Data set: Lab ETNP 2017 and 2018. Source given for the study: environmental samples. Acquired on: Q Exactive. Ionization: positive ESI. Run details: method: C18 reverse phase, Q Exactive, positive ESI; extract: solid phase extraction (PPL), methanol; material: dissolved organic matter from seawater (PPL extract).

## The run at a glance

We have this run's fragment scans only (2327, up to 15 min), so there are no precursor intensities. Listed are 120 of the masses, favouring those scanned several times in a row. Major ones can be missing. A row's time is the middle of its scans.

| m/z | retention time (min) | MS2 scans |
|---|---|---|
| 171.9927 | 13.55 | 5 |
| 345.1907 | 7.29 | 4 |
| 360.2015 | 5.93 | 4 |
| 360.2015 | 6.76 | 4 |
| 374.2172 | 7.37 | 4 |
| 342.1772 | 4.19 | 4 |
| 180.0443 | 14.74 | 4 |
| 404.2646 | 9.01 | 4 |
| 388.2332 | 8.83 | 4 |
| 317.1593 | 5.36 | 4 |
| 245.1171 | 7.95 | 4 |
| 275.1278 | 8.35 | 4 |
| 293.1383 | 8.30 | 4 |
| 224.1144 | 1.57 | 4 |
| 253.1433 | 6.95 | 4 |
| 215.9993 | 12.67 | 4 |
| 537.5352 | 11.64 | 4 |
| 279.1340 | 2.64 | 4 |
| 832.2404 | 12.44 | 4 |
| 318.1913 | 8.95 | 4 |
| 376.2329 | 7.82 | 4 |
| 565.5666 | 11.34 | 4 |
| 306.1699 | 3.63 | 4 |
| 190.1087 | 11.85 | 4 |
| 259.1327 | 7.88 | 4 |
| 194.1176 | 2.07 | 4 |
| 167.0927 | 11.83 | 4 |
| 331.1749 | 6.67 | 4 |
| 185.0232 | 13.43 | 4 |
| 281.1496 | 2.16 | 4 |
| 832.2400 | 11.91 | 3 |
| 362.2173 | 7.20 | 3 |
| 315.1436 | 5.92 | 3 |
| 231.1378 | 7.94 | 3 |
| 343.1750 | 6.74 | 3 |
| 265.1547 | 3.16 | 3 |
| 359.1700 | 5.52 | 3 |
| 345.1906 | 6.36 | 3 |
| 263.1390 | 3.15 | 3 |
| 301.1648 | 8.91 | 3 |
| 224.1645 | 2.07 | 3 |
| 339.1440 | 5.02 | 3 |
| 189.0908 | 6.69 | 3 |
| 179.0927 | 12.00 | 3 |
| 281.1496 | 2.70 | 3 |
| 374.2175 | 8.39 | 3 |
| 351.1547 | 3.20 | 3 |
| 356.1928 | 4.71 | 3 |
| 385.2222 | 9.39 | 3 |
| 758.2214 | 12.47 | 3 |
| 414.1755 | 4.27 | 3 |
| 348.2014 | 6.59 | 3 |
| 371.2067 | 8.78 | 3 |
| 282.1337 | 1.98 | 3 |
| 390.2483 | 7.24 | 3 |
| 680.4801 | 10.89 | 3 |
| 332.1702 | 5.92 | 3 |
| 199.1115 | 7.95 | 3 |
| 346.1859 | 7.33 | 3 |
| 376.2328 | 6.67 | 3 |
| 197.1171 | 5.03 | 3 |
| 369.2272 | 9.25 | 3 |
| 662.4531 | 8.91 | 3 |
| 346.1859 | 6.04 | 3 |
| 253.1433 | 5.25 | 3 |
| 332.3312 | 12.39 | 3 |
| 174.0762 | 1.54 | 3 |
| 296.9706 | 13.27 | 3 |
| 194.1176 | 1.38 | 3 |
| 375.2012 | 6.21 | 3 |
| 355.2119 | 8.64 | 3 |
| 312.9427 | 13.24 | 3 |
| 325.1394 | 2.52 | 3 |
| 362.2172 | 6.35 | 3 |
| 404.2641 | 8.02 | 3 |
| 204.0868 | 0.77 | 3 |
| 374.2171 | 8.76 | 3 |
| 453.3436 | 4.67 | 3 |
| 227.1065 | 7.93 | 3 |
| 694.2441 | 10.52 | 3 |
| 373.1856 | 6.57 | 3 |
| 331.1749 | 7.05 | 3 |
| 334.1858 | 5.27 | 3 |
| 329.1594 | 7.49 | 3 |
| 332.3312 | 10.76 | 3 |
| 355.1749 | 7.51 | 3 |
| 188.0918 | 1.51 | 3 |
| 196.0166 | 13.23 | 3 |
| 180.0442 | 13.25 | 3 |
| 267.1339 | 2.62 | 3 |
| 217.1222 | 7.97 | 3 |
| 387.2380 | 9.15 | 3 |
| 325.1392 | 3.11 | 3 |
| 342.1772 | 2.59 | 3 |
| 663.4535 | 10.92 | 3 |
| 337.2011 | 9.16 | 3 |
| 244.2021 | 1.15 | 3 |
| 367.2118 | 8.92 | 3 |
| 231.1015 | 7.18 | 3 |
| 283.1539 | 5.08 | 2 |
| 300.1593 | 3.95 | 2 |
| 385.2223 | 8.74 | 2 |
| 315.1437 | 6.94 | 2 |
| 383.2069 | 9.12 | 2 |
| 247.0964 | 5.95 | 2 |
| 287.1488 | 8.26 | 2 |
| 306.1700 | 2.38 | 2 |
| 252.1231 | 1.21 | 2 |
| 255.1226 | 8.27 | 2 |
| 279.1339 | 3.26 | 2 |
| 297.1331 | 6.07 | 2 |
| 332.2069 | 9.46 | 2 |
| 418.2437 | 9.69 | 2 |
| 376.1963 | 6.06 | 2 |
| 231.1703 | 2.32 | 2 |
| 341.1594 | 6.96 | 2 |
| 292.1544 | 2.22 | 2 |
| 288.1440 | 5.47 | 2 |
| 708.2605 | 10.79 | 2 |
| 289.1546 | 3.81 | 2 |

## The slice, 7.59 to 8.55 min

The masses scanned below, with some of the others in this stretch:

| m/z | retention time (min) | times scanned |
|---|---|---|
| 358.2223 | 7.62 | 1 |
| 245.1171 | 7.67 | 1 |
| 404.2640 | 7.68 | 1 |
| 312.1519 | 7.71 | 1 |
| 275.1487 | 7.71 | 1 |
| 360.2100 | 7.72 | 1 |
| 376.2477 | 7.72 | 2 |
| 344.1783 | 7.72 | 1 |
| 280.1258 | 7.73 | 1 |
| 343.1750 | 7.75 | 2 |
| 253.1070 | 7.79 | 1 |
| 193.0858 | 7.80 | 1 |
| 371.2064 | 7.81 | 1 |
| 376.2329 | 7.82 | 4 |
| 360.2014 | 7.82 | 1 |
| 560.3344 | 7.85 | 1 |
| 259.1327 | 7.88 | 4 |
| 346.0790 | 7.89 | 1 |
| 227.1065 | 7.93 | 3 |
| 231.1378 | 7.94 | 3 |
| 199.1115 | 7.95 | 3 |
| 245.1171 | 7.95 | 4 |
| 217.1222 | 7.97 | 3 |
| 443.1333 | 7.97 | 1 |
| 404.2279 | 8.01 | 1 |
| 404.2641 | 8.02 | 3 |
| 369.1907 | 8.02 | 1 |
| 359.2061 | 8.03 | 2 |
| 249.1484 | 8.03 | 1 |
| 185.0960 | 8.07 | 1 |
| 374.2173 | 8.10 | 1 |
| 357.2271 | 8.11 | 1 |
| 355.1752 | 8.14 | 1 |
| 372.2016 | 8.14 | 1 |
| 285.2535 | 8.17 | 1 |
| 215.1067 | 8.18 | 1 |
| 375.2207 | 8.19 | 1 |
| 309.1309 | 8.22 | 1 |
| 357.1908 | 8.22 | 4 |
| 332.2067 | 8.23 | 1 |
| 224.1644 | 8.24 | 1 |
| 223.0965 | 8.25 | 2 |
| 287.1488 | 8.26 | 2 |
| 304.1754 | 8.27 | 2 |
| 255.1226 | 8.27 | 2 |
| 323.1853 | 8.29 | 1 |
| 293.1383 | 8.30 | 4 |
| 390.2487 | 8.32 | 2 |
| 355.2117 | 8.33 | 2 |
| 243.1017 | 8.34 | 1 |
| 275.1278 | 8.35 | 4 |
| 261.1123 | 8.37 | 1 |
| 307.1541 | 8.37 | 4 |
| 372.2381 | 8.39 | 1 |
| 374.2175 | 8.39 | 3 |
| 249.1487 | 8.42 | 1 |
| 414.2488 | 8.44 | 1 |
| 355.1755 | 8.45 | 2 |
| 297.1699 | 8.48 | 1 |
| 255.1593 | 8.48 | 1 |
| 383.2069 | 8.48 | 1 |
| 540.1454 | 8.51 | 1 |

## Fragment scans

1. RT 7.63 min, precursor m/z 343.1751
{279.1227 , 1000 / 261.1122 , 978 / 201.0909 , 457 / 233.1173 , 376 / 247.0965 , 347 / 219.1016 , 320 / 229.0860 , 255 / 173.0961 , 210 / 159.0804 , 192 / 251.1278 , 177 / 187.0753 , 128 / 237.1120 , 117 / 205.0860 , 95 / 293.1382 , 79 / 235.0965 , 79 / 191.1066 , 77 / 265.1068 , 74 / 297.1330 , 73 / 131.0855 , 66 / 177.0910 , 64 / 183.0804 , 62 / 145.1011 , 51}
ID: Ion C17H27O7+, likely [M+H]+ of C17H26O7; structure open.
Assigned peaks:
- 131.0855: C10H11+
- 145.1011: C11H13+
- 159.0804: C11H11O+
- 173.0961: C12H13O+
- 177.0910: C11H13O2+
- 183.0804: C13H11O+
- 187.0753: C12H11O2+
- 191.1066: C12H15O2+
- 229.0860: C14H13O3+
- 233.1173: C14H17O3+
- 237.1120: C13H17O4+
- 247.0965: C14H15O4+
- 251.1278: C14H19O4+ loss of C3H8O3
- 261.1122: C15H17O4+
- 265.1068: C14H17O5+
- 279.1227: C15H19O5+
- 293.1382: C16H21O5+
- 297.1330: C15H21O6+ loss of C2H6O

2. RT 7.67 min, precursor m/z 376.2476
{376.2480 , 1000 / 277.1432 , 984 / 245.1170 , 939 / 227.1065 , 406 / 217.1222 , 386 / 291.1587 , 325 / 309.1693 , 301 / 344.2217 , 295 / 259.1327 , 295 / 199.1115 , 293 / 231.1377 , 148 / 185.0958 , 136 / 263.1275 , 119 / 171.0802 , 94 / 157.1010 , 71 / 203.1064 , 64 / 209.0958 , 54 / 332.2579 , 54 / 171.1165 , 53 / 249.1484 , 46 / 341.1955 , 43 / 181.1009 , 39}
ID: Losses from the precursor: CH4O to 344.2217. Formula candidates: C22H34NO4+ 0.64. Under C22H34NO4+: peaks explained: 344.2217 C21H30NO3+, 332.2579 C21H34NO2+, 291.1587 C17H23O4+, 277.1432 C16H21O4+, 263.1275 C15H19O4+, 259.1327 C16H19O3+, 249.1484 C15H21O3+, 245.1170 C15H17O3+, 231.1377 C15H19O2+, 217.1222 C14H17O2+, 203.1064 C13H15O2+, 199.1115 C14H15O+, 185.0958 C13H13O+, 181.1009 C14H13+, 171.1165 C13H15+, 171.0802 C12H11O+, 157.1010 C12H13+. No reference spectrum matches.

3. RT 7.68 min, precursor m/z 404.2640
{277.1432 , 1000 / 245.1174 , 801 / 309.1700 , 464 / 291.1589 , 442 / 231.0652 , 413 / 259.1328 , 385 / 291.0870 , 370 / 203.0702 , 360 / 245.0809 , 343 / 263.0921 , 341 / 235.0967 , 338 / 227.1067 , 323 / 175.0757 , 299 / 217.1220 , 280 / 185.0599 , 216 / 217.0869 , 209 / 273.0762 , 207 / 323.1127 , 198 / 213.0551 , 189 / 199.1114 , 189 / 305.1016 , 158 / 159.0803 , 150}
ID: Formula candidates: C20H38NO7+ 0.20. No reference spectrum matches.

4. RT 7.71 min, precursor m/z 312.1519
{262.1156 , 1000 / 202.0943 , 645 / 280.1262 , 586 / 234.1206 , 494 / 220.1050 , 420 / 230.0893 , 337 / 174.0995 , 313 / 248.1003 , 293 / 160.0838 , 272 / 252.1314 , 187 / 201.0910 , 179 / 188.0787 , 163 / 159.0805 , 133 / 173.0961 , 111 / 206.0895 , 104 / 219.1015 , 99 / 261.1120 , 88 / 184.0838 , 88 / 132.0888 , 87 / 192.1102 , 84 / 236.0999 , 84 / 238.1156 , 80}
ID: Best ion formula, uncertain: C16H23O6+. The selected precursor is its M+1 isotope peak.

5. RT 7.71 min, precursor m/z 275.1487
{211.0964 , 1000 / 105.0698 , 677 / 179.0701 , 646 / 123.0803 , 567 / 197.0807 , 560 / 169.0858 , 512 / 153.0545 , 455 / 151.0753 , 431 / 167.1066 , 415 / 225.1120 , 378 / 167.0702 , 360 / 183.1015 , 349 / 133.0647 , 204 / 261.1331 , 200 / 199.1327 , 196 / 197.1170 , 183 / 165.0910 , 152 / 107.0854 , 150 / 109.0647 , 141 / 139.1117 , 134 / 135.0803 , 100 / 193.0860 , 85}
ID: Ion C13H23O6+, likely [M+H]+ of C13H22O6; structure open.
Assigned peaks:
- 105.0698: C8H9+
- 107.0854: C8H11+
- 109.0647: C7H9O+
- 123.0803: C8H11O+
- 133.0647: C9H9O+
- 135.0803: C9H11O+
- 139.1117: C9H15O+
- 151.0753: C9H11O2+
- 165.0910: C10H13O2+
- 167.1066: C10H15O2+
- 169.0858: C9H13O3+
- 179.0701: C10H11O3+
- 183.1015: C10H15O3+ loss of C3H8O3
- 193.0860: C11H13O3+
- 197.0807: C10H13O4+
- 197.1170: C11H17O3+ loss of C2H6O3
- 199.1327: C11H19O3+ loss of C2H4O3
- 211.0964: C11H15O4+
- 225.1120: C12H17O4+
- 261.1331: C12H21O6+ loss of CH2

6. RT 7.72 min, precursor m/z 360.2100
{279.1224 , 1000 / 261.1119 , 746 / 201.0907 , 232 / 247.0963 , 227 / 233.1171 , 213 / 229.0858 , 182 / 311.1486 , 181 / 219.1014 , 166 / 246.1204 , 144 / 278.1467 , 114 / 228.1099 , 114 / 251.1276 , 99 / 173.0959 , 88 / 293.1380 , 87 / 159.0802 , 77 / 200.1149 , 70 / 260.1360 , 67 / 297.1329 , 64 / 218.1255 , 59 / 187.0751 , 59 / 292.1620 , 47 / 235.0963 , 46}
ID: Best ion formula, uncertain: C18H31O7+. The selected precursor is its M+1 isotope peak.

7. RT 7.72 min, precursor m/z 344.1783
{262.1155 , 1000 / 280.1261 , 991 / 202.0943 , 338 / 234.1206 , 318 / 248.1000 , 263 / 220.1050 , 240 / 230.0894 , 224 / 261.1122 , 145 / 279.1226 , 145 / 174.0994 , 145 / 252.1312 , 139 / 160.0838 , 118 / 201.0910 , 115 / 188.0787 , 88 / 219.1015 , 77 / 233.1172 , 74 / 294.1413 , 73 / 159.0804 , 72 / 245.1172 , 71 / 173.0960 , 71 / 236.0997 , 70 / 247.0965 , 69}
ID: Best ion formula, uncertain: C17H27O7+. The selected precursor is its M+1 isotope peak.

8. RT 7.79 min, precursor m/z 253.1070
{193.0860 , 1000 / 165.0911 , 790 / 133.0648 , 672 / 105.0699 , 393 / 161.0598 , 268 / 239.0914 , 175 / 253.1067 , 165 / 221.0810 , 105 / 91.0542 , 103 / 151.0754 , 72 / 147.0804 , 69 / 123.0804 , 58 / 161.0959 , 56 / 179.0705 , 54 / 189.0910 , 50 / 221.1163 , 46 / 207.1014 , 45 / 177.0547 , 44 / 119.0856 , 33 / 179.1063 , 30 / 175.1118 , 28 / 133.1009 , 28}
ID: Level 3: related to the [M+H]+ ion of Papyracillic acid A, C=C1C(C)C(C)(O)OC12OC(=O)C=C2OC, with +C2H2 (+26.0157 Da). Formula C13H16O5, [M+H]+. The scaffold is a hypothesis.
Assigned peaks:
- 91.0542: C7H7+
- 105.0699: C8H9+
- 119.0856: C9H11+
- 123.0804: C8H11O+
- 133.0648: C9H9O+
- 147.0804: C10H11O+
- 151.0754: C9H11O2+
- 161.0598: C10H9O2+ loss of C3H8O3
- 165.0911: C10H13O2+ loss of C3H4O3
- 177.0547: C10H9O3+ loss of C3H8O2
- 179.0705: C10H11O3+ loss of C3H6O2
- 189.0910: C12H13O2+ loss of CH2O2 + H2O
- 193.0860: C11H13O3+ loss of C2H4O2
- 207.1014: C12H15O3+ loss of CH2O2
- 253.1067: C13H17O5+ (precursor)

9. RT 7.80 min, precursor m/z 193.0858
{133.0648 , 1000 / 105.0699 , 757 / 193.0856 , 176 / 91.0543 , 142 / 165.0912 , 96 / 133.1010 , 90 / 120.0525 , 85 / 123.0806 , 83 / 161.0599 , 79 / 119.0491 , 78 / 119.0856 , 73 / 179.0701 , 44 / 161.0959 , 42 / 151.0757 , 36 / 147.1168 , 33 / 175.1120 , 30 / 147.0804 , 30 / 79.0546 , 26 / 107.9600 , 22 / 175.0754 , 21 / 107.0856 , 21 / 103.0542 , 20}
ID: Composition C11H13O3+; not identified further.
Assigned peaks:
- 91.0543: C7H7+
- 105.0699: C8H9+ loss of C3H4O3
- 119.0491: C8H7O+ loss of C3H6O2
- 119.0856: C9H11+ loss of C2H2O3
- 123.0806: C8H11O+ loss of C3H2O2
- 133.0648: C9H9O+ loss of C2H4O2
- 161.0599: C10H9O2+ loss of CH4O
- 165.0912: C10H13O2+ loss of CO
- 179.0701: C10H11O3+ loss of CH2
- 193.0856: C11H13O3+ (precursor)

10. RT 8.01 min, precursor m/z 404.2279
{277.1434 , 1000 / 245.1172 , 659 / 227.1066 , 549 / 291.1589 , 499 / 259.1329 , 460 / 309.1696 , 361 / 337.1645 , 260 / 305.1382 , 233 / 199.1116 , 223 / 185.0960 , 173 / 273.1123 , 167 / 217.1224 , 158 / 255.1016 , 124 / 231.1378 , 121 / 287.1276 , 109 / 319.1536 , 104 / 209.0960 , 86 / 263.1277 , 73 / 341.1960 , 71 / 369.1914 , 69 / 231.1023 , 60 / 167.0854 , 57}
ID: Ion C19H34NO8+, likely [M+NH4]+ of C19H30O8; structure open.
Assigned peaks:
- 167.0854: C13H11+
- 185.0960: C13H13O+
- 199.1116: C14H15O+
- 209.0960: C15H13O+
- 217.1224: C14H17O2+
- 259.1329: C16H19O3+
- 273.1123: C16H17O4+
- 277.1434: C16H21O4+
- 287.1276: C17H19O4+
- 291.1589: C17H23O4+
- 305.1382: C17H21O5+
- 309.1696: C17H25O5+
- 319.1536: C18H23O5+
- 337.1645: C18H25O6+
- 341.1960: C18H29O6+ loss of CH5NO2
- 369.1914: C19H29O7+ loss of H2O + NH3

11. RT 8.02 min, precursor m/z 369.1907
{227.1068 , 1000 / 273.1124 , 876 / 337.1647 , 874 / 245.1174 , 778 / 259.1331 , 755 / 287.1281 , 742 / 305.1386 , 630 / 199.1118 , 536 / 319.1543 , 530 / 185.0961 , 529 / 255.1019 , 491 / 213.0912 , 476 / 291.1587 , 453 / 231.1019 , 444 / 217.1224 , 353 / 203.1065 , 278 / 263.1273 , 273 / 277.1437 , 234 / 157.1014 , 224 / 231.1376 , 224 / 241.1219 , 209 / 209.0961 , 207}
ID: Elutes with scan 10, and the two masses fit one molecule, C19H30O8, as [M+NH4]+ there and [M+H-H2O]+ here. The ion is then C19H29O7+.
Assigned peaks:
- 157.1014: C12H13+
- 185.0961: C13H13O+
- 199.1118: C14H15O+
- 203.1065: C13H15O2+
- 217.1224: C14H17O2+
- 231.1376: C15H19O2+
- 241.1219: C16H17O2+
- 255.1019: C16H15O3+
- 259.1331: C16H19O3+
- 263.1273: C15H19O4+
- 273.1124: C16H17O4+
- 277.1437: C16H21O4+ loss of C3H8O3
- 287.1281: C17H19O4+
- 291.1587: C17H23O4+ loss of C2H6O3
- 305.1386: C17H21O5+
- 319.1543: C18H23O5+
- 337.1647: C18H25O6+ loss of CH4O

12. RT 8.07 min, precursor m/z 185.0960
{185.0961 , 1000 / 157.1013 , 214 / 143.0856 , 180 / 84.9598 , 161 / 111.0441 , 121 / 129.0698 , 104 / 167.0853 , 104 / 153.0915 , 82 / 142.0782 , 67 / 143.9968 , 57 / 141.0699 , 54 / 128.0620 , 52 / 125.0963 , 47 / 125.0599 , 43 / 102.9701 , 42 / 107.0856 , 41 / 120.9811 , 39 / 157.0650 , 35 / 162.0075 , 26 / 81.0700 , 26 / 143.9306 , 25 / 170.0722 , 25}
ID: Composition C13H13O+; not identified further.
Assigned peaks:
- 81.0700: C6H9+
- 128.0620: C10H8+•
- 129.0698: C10H9+ loss of C3H4O
- 141.0699: C11H9+ loss of C2H4O
- 142.0782: C11H10+•
- 143.0856: C11H11+ loss of C2H2O
- 157.0650: C11H9O+ loss of C2H4
- 157.1013: C12H13+ loss of CO
- 167.0853: C13H11+ loss of H2O
- 170.0722: C12H10O+•
- 185.0961: C13H13O+ (precursor)

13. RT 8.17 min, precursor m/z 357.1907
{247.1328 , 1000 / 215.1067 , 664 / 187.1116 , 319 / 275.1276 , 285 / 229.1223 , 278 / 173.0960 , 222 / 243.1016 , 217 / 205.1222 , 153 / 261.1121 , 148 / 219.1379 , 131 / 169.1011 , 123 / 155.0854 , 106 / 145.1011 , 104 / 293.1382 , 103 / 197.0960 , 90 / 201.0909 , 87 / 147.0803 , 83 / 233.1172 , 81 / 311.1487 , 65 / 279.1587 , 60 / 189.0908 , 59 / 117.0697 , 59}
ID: Ion C18H29O7+, likely [M+H]+ of C18H28O7; structure open.
Assigned peaks:
- 117.0697: C9H9+
- 145.1011: C11H13+
- 147.0803: C10H11O+
- 155.0854: C12H11+
- 169.1011: C13H13+
- 173.0960: C12H13O+
- 187.1116: C13H15O+
- 189.0908: C12H13O2+
- 205.1222: C13H17O2+
- 219.1379: C14H19O2+
- 229.1223: C15H17O2+
- 243.1016: C15H15O3+
- 247.1328: C15H19O3+
- 261.1121: C15H17O4+
- 275.1276: C16H19O4+
- 279.1587: C16H23O4+ loss of C2H6O3
- 293.1382: C16H21O5+
- 311.1487: C16H23O6+ loss of C2H6O

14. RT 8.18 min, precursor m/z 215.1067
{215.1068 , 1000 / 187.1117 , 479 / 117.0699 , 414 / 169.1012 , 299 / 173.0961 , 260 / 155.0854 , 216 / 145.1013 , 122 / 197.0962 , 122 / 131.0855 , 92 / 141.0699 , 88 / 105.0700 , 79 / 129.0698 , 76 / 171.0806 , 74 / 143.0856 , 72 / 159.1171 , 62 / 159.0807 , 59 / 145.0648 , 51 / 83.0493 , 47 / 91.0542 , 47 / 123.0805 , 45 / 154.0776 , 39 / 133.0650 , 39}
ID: Composition C14H15O2+; not identified further.
Assigned peaks:
- 83.0493: C5H7O+
- 91.0542: C7H7+
- 105.0700: C8H9+
- 117.0699: C9H9+ loss of C5H6O2
- 123.0805: C8H11O+ loss of C6H4O
- 129.0698: C10H9+ loss of C4H6O2
- 131.0855: C10H11+ loss of C4H4O2
- 133.0650: C9H9O+ loss of C5H6O
- 141.0699: C11H9+ loss of C3H6O2
- 143.0856: C11H11+ loss of C3H4O2
- 145.0648: C10H9O+ loss of C4H6O
- 145.1013: C11H13+ loss of C3H2O2
- 155.0854: C12H11+ loss of C2H4O2
- 159.0807: C11H11O+ loss of C3H4O
- 159.1171: C12H15+ loss of C2O2
- 169.1012: C13H13+ loss of CH2O2
- 171.0806: C12H11O+ loss of C2H4O
- 173.0961: C12H13O+ loss of C2H2O
- 187.1117: C13H15O+ loss of CO
- 197.0962: C14H13O+ loss of H2O
- 215.1068: C14H15O2+ (precursor)

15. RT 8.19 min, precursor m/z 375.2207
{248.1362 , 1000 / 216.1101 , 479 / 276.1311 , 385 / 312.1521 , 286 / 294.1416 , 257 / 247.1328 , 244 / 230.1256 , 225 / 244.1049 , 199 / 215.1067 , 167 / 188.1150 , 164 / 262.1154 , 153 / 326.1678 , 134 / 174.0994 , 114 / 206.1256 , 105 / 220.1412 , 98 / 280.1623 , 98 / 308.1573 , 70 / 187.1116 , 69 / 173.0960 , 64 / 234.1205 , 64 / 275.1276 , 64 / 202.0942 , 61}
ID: Composition C18H32NO7+; not identified further. The selected precursor is its M+1 isotope peak.

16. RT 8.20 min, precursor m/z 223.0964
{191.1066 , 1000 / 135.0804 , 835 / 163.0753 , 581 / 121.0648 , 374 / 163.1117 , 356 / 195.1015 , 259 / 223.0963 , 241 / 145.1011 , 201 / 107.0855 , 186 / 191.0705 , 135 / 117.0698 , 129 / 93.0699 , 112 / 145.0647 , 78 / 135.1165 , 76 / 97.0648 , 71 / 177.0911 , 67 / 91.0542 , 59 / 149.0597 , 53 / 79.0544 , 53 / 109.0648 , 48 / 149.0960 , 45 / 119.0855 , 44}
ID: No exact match. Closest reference: 2-Methyl-3-methoxy-4-phenylbutyric acid, COC(Cc1ccccc1)C(C)C(=O)O ([M+H]+ 209.1172), shifted by +13.9793 (+O -H2). So [M+H]+ of C12H14O4. The link is tentative.
Assigned peaks:
- 79.0544: C6H7+
- 91.0542: C7H7+
- 93.0699: C7H9+
- 107.0855: C8H11+
- 117.0698: C9H9+
- 119.0855: C9H11+
- 121.0648: C8H9O+
- 135.0804: C9H11O+ loss of C3H4O3
- 135.1165: C10H15+ loss of C2O4
- 145.0647: C10H9O+ loss of C2H6O3
- 145.1011: C11H13+ loss of CH2O4
- 149.0597: C9H9O2+ loss of C3H6O2
- 149.0960: C10H13O+ loss of C2H2O3
- 163.0753: C10H11O2+ loss of C2H4O2
- 177.0911: C11H13O2+ loss of CH2O2
- 195.1015: C11H15O3+ loss of CO
- 223.0963: C12H15O4+ (precursor)

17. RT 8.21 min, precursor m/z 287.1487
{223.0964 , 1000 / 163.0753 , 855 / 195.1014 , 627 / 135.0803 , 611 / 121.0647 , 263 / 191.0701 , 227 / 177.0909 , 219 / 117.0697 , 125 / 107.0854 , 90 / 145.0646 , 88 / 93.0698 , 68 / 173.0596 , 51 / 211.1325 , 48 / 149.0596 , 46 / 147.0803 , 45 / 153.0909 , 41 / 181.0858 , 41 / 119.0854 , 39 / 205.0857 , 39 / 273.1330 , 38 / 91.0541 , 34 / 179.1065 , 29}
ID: Ion C14H23O6+, likely [M+H]+ of C14H22O6; structure open.
Assigned peaks:
- 93.0698: C7H9+
- 107.0854: C8H11+
- 117.0697: C9H9+
- 121.0647: C8H9O+
- 135.0803: C9H11O+
- 145.0646: C10H9O+
- 147.0803: C10H11O+
- 149.0596: C9H9O2+
- 153.0909: C9H13O2+
- 173.0596: C11H9O2+
- 177.0909: C11H13O2+
- 181.0858: C10H13O3+
- 191.0701: C11H11O3+
- 195.1014: C11H15O3+ loss of C3H8O3
- 211.1325: C12H19O3+ loss of C2H4O3
- 223.0964: C12H15O4+

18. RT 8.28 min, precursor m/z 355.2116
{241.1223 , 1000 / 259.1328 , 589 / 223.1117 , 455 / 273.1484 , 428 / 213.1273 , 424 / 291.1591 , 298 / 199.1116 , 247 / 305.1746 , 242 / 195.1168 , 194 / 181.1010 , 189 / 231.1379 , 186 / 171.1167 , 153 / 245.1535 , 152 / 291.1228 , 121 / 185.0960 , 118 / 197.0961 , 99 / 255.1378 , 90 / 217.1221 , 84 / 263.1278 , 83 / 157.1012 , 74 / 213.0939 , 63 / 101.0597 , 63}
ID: Ion C19H31O6+, likely [M+H]+ of C19H30O6; structure open.
Assigned peaks:
- 101.0597: C5H9O2+
- 157.1012: C12H13+
- 171.1167: C13H15+
- 181.1010: C14H13+
- 185.0960: C13H13O+
- 195.1168: C15H15+
- 223.1117: C16H15O+
- 241.1223: C16H17O2+
- 245.1535: C16H21O2+
- 255.1378: C17H19O2+
- 259.1328: C16H19O3+
- 273.1484: C17H21O3+
- 291.1591: C17H23O4+
- 305.1746: C18H25O4+

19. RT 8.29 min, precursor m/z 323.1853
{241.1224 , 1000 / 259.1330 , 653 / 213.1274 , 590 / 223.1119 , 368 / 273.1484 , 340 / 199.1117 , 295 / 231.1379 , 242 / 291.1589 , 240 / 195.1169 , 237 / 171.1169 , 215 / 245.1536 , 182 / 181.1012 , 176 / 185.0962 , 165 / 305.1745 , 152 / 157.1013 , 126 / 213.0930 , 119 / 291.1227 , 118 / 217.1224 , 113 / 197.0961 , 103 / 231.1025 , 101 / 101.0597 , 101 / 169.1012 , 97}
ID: Ion C18H27O5+, likely [M+H]+ of C18H26O5; structure open.
Assigned peaks:
- 101.0597: C5H9O2+
- 157.1013: C12H13+
- 169.1012: C13H13+
- 171.1169: C13H15+
- 195.1169: C15H15+
- 213.1274: C15H17O+
- 217.1224: C14H17O2+
- 223.1119: C16H15O+
- 231.1379: C15H19O2+ loss of C3H8O3
- 241.1224: C16H17O2+
- 245.1536: C16H21O2+ loss of C2H6O3
- 259.1330: C16H19O3+
- 273.1484: C17H21O3+
- 291.1589: C17H23O4+ loss of CH4O
- 305.1745: C18H25O4+ loss of H2O

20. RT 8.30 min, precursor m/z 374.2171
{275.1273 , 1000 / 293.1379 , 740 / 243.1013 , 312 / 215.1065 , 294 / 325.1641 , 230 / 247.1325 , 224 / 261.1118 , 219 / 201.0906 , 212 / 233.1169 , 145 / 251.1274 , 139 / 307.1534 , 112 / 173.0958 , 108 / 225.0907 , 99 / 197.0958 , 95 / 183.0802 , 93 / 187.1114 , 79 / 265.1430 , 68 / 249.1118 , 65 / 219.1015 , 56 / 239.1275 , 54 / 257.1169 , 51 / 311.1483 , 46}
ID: Ion C18H32NO7+, likely [M+NH4]+ of C18H28O7; structure open.
Assigned peaks:
- 173.0958: C12H13O+
- 183.0802: C13H11O+
- 187.1114: C13H15O+
- 197.0958: C14H13O+
- 201.0906: C13H13O2+
- 239.1275: C13H19O4+
- 243.1013: C15H15O3+
- 247.1325: C15H19O3+
- 257.1169: C16H17O3+
- 261.1118: C15H17O4+
- 265.1430: C15H21O4+
- 275.1273: C16H19O4+
- 293.1379: C16H21O5+
- 307.1534: C17H23O5+
- 311.1483: C16H23O6+
- 325.1641: C17H25O6+

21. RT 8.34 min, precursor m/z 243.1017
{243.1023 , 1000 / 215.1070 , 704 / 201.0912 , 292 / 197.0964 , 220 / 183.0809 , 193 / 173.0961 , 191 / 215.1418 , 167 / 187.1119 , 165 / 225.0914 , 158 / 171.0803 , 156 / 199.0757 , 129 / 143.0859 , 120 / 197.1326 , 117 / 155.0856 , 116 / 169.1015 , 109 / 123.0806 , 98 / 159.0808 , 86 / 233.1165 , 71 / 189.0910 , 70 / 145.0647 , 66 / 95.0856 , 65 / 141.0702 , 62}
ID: Composition C15H15O3+; not identified further.
Assigned peaks:
- 95.0856: C7H11+
- 123.0806: C8H11O+
- 141.0702: C11H9+
- 143.0859: C11H11+
- 145.0647: C10H9O+ loss of C5H6O2
- 155.0856: C12H11+ loss of C3H4O3
- 159.0808: C11H11O+ loss of C4H4O2
- 169.1015: C13H13+ loss of C2H2O3
- 171.0803: C12H11O+ loss of C3H4O2
- 173.0961: C12H13O+ loss of C3H2O2
- 183.0809: C13H11O+ loss of C2H4O2
- 187.1119: C13H15O+ loss of C2O2
- 189.0910: C12H13O2+ loss of C3H2O
- 197.0964: C14H13O+ loss of CH2O2
- 199.0757: C13H11O2+ loss of C2H4O
- 201.0912: C13H13O2+ loss of C2H2O
- 215.1070: C14H15O2+ loss of CO
- 225.0914: C15H13O2+ loss of H2O
- 243.1023: C15H15O3+ (precursor)

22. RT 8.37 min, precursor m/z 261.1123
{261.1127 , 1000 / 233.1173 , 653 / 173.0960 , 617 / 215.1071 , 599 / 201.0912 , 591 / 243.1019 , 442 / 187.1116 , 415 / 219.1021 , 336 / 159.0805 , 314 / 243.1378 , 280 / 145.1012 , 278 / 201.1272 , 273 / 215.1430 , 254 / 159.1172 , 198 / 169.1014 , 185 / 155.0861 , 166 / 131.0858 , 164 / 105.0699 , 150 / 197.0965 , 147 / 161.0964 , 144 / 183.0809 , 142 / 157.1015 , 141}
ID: Composition C15H17O4+; not identified further.
Assigned peaks:
- 105.0699: C8H9+
- 131.0858: C10H11+
- 145.1012: C11H13+
- 155.0861: C12H11+
- 157.1015: C12H13+
- 159.0805: C11H11O+
- 159.1172: C12H15+
- 161.0964: C11H13O+
- 169.1014: C13H13+ loss of C2H4O4
- 173.0960: C12H13O+ loss of C3H4O3
- 183.0809: C13H11O+ loss of C2H6O3
- 187.1116: C13H15O+ loss of C2H2O3
- 197.0965: C14H13O+ loss of CH2O2 + H2O
- 201.0912: C13H13O2+ loss of C2H4O2
- 215.1071: C14H15O2+ loss of CH2O2
- 219.1021: C13H15O3+ loss of C2H2O
- 233.1173: C14H17O3+ loss of CO
- 243.1019: C15H15O3+ loss of H2O
- 261.1127: C15H17O4+ (precursor)

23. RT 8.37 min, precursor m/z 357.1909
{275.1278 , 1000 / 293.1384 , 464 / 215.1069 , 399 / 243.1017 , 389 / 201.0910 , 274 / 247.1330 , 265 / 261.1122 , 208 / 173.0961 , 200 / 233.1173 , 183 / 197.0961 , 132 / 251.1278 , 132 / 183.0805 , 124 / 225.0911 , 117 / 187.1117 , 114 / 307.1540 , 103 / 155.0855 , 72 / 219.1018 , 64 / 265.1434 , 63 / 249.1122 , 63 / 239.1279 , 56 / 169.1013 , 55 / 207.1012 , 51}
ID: Ion C18H29O7+, likely [M+H]+ of C18H28O7; structure open.
Assigned peaks:
- 155.0855: C12H11+
- 169.1013: C13H13+
- 173.0961: C12H13O+
- 183.0805: C13H11O+
- 187.1117: C13H15O+
- 207.1012: C12H15O3+
- 225.0911: C15H13O2+
- 239.1279: C13H19O4+
- 243.1017: C15H15O3+
- 247.1330: C15H19O3+
- 251.1278: C14H19O4+
- 261.1122: C15H17O4+
- 265.1434: C15H21O4+ loss of C3H8O3
- 275.1278: C16H19O4+
- 293.1384: C16H21O5+
- 307.1540: C17H23O5+

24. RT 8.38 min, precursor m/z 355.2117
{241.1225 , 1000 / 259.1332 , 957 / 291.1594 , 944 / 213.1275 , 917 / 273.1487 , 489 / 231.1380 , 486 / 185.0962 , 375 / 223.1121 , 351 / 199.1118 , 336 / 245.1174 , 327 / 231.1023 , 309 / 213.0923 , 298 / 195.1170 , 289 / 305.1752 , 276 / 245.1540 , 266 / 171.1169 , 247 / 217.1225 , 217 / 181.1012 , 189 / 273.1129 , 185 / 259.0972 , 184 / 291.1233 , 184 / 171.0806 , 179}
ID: Ion C19H31O6+, likely [M+H]+ of C19H30O6; structure open.
Assigned peaks:
- 171.0806: C12H11O+
- 171.1169: C13H15+
- 181.1012: C14H13+
- 185.0962: C13H13O+
- 195.1170: C15H15+
- 223.1121: C16H15O+
- 241.1225: C16H17O2+
- 245.1540: C16H21O2+
- 259.1332: C16H19O3+
- 273.1487: C17H21O3+
- 291.1594: C17H23O4+
- 305.1752: C18H25O4+

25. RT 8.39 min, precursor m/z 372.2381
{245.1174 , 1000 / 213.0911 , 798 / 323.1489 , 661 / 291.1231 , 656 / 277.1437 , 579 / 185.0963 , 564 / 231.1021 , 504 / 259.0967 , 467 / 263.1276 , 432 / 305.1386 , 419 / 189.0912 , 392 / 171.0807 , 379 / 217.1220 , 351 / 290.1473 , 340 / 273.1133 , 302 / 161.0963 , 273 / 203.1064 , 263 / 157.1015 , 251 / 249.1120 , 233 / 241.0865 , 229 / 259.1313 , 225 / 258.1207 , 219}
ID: Appears at about the same time as scan 18, and the two masses fit one molecule, C19H30O6, as [M+H]+ there and [M+NH4]+ here. From this scan alone: Reads as calcium adduct ion (CaC14H37N4O3Na+).

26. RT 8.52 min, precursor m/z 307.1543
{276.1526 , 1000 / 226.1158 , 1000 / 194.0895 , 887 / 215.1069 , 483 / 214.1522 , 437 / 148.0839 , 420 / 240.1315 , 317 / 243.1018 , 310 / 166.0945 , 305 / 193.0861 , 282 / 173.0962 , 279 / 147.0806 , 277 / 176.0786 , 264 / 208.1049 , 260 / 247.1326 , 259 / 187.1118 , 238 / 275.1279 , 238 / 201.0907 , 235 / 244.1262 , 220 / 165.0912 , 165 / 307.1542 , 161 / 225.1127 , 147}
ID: Composition C17H23O5+; not identified further. A better scan would help confirm this. Much of the strong signal is not assigned to this ion.

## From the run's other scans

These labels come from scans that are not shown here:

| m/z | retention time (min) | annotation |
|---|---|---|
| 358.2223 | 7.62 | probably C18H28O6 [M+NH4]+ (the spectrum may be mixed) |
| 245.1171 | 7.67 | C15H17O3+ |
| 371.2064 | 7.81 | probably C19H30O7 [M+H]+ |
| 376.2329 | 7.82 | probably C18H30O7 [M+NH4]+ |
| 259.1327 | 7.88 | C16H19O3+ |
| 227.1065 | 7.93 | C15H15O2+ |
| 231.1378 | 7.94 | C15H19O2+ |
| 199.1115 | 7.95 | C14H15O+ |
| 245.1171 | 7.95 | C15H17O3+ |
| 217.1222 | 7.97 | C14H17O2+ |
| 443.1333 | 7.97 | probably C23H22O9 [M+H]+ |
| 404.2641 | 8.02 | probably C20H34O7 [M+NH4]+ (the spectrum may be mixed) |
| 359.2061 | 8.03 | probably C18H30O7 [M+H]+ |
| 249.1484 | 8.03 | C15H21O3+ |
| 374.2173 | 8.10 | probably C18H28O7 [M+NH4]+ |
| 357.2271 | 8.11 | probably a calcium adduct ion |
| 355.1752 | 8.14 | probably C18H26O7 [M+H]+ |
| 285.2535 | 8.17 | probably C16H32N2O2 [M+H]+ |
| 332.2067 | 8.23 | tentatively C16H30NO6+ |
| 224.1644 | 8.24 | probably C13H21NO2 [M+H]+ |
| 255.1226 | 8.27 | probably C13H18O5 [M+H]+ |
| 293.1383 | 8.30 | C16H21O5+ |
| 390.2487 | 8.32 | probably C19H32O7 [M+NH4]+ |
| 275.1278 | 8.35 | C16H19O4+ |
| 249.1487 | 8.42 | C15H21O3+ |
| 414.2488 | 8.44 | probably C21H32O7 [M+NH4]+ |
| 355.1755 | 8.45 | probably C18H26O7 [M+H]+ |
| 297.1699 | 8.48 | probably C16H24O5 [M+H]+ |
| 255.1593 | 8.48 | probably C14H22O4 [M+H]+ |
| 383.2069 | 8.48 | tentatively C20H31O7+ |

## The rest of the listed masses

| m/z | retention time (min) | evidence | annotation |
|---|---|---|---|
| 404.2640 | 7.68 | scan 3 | unknown |
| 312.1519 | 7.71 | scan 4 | perhaps an isotope peak of C16H23O6+ |
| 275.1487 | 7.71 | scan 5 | probably C13H22O6 [M+H]+ |
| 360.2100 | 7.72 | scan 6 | perhaps an isotope peak of C18H31O7+ |
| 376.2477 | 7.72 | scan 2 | unknown |
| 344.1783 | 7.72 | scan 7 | perhaps an isotope peak of C17H27O7+ |
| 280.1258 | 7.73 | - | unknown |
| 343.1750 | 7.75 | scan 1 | probably C17H26O7 [M+H]+ |
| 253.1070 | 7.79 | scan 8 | probably C13H16O5 [M+H]+ |
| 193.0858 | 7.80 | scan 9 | C11H13O3+ |
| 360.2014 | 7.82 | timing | probably [M+NH4]+ of the molecule that gives 343.1750 (C17H26O7) |
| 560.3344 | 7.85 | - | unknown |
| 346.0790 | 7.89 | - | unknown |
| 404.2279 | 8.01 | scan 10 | probably C19H30O8 [M+NH4]+ |
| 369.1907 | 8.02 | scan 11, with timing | probably [M+H-H2O]+ of the molecule that gives 404.2279 (C19H30O8) |
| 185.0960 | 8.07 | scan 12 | C13H13O+ |
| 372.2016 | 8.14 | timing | probably [M+NH4]+ of the molecule that gives 355.1752 (C18H26O7) |
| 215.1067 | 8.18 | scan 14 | C14H15O2+ |
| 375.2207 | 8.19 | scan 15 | perhaps an isotope peak of C18H32NO7+ |
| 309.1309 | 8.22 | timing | probably [M+Na]+ of the molecule that gives 287.1488 (C14H22O6) |
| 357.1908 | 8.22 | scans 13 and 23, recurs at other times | probably C18H28O7 [M+H]+ (perhaps background, or a peak's tail) |
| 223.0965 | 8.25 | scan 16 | probably C12H14O4 [M+H]+ |
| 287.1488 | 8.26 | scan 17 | probably C14H22O6 [M+H]+ |
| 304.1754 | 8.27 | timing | probably [M+NH4]+ of the molecule that gives 287.1488 (C14H22O6) |
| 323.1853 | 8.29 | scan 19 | probably C18H26O5 [M+H]+ |
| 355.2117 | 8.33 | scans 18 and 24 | probably C19H30O6 [M+H]+ |
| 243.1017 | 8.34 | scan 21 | C15H15O3+ |
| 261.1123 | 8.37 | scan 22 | C15H17O4+ |
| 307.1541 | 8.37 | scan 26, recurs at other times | probably C17H23O5+ (the spectrum may be mixed) (perhaps background, or a peak's tail) |
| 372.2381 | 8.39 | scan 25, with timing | probably [M+NH4]+ of the molecule that gives 355.2117 (C19H30O6) |
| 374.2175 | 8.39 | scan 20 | probably C18H28O7 [M+NH4]+ |
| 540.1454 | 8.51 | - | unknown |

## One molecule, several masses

- At 7.75 min, 2 masses probably come from one molecule, C17H26O7: 343.1750 [M+H]+ and 360.2014 [M+NH4]+.
- At 8.01 min, 2 masses probably come from one molecule, C19H30O8: 404.2279 [M+NH4]+ and 369.1907 [M+H-H2O]+.
- At 8.14 min, 2 masses probably come from one molecule, C18H26O7: 355.1752 [M+H]+ and 372.2016 [M+NH4]+.
- At 8.26 min, 3 masses probably come from one molecule, C14H22O6: 287.1488 [M+H]+, 309.1309 [M+Na]+ and 304.1754 [M+NH4]+.
- At 8.33 min, 2 masses probably come from one molecule, C19H30O6: 355.2117 [M+H]+ and 372.2381 [M+NH4]+.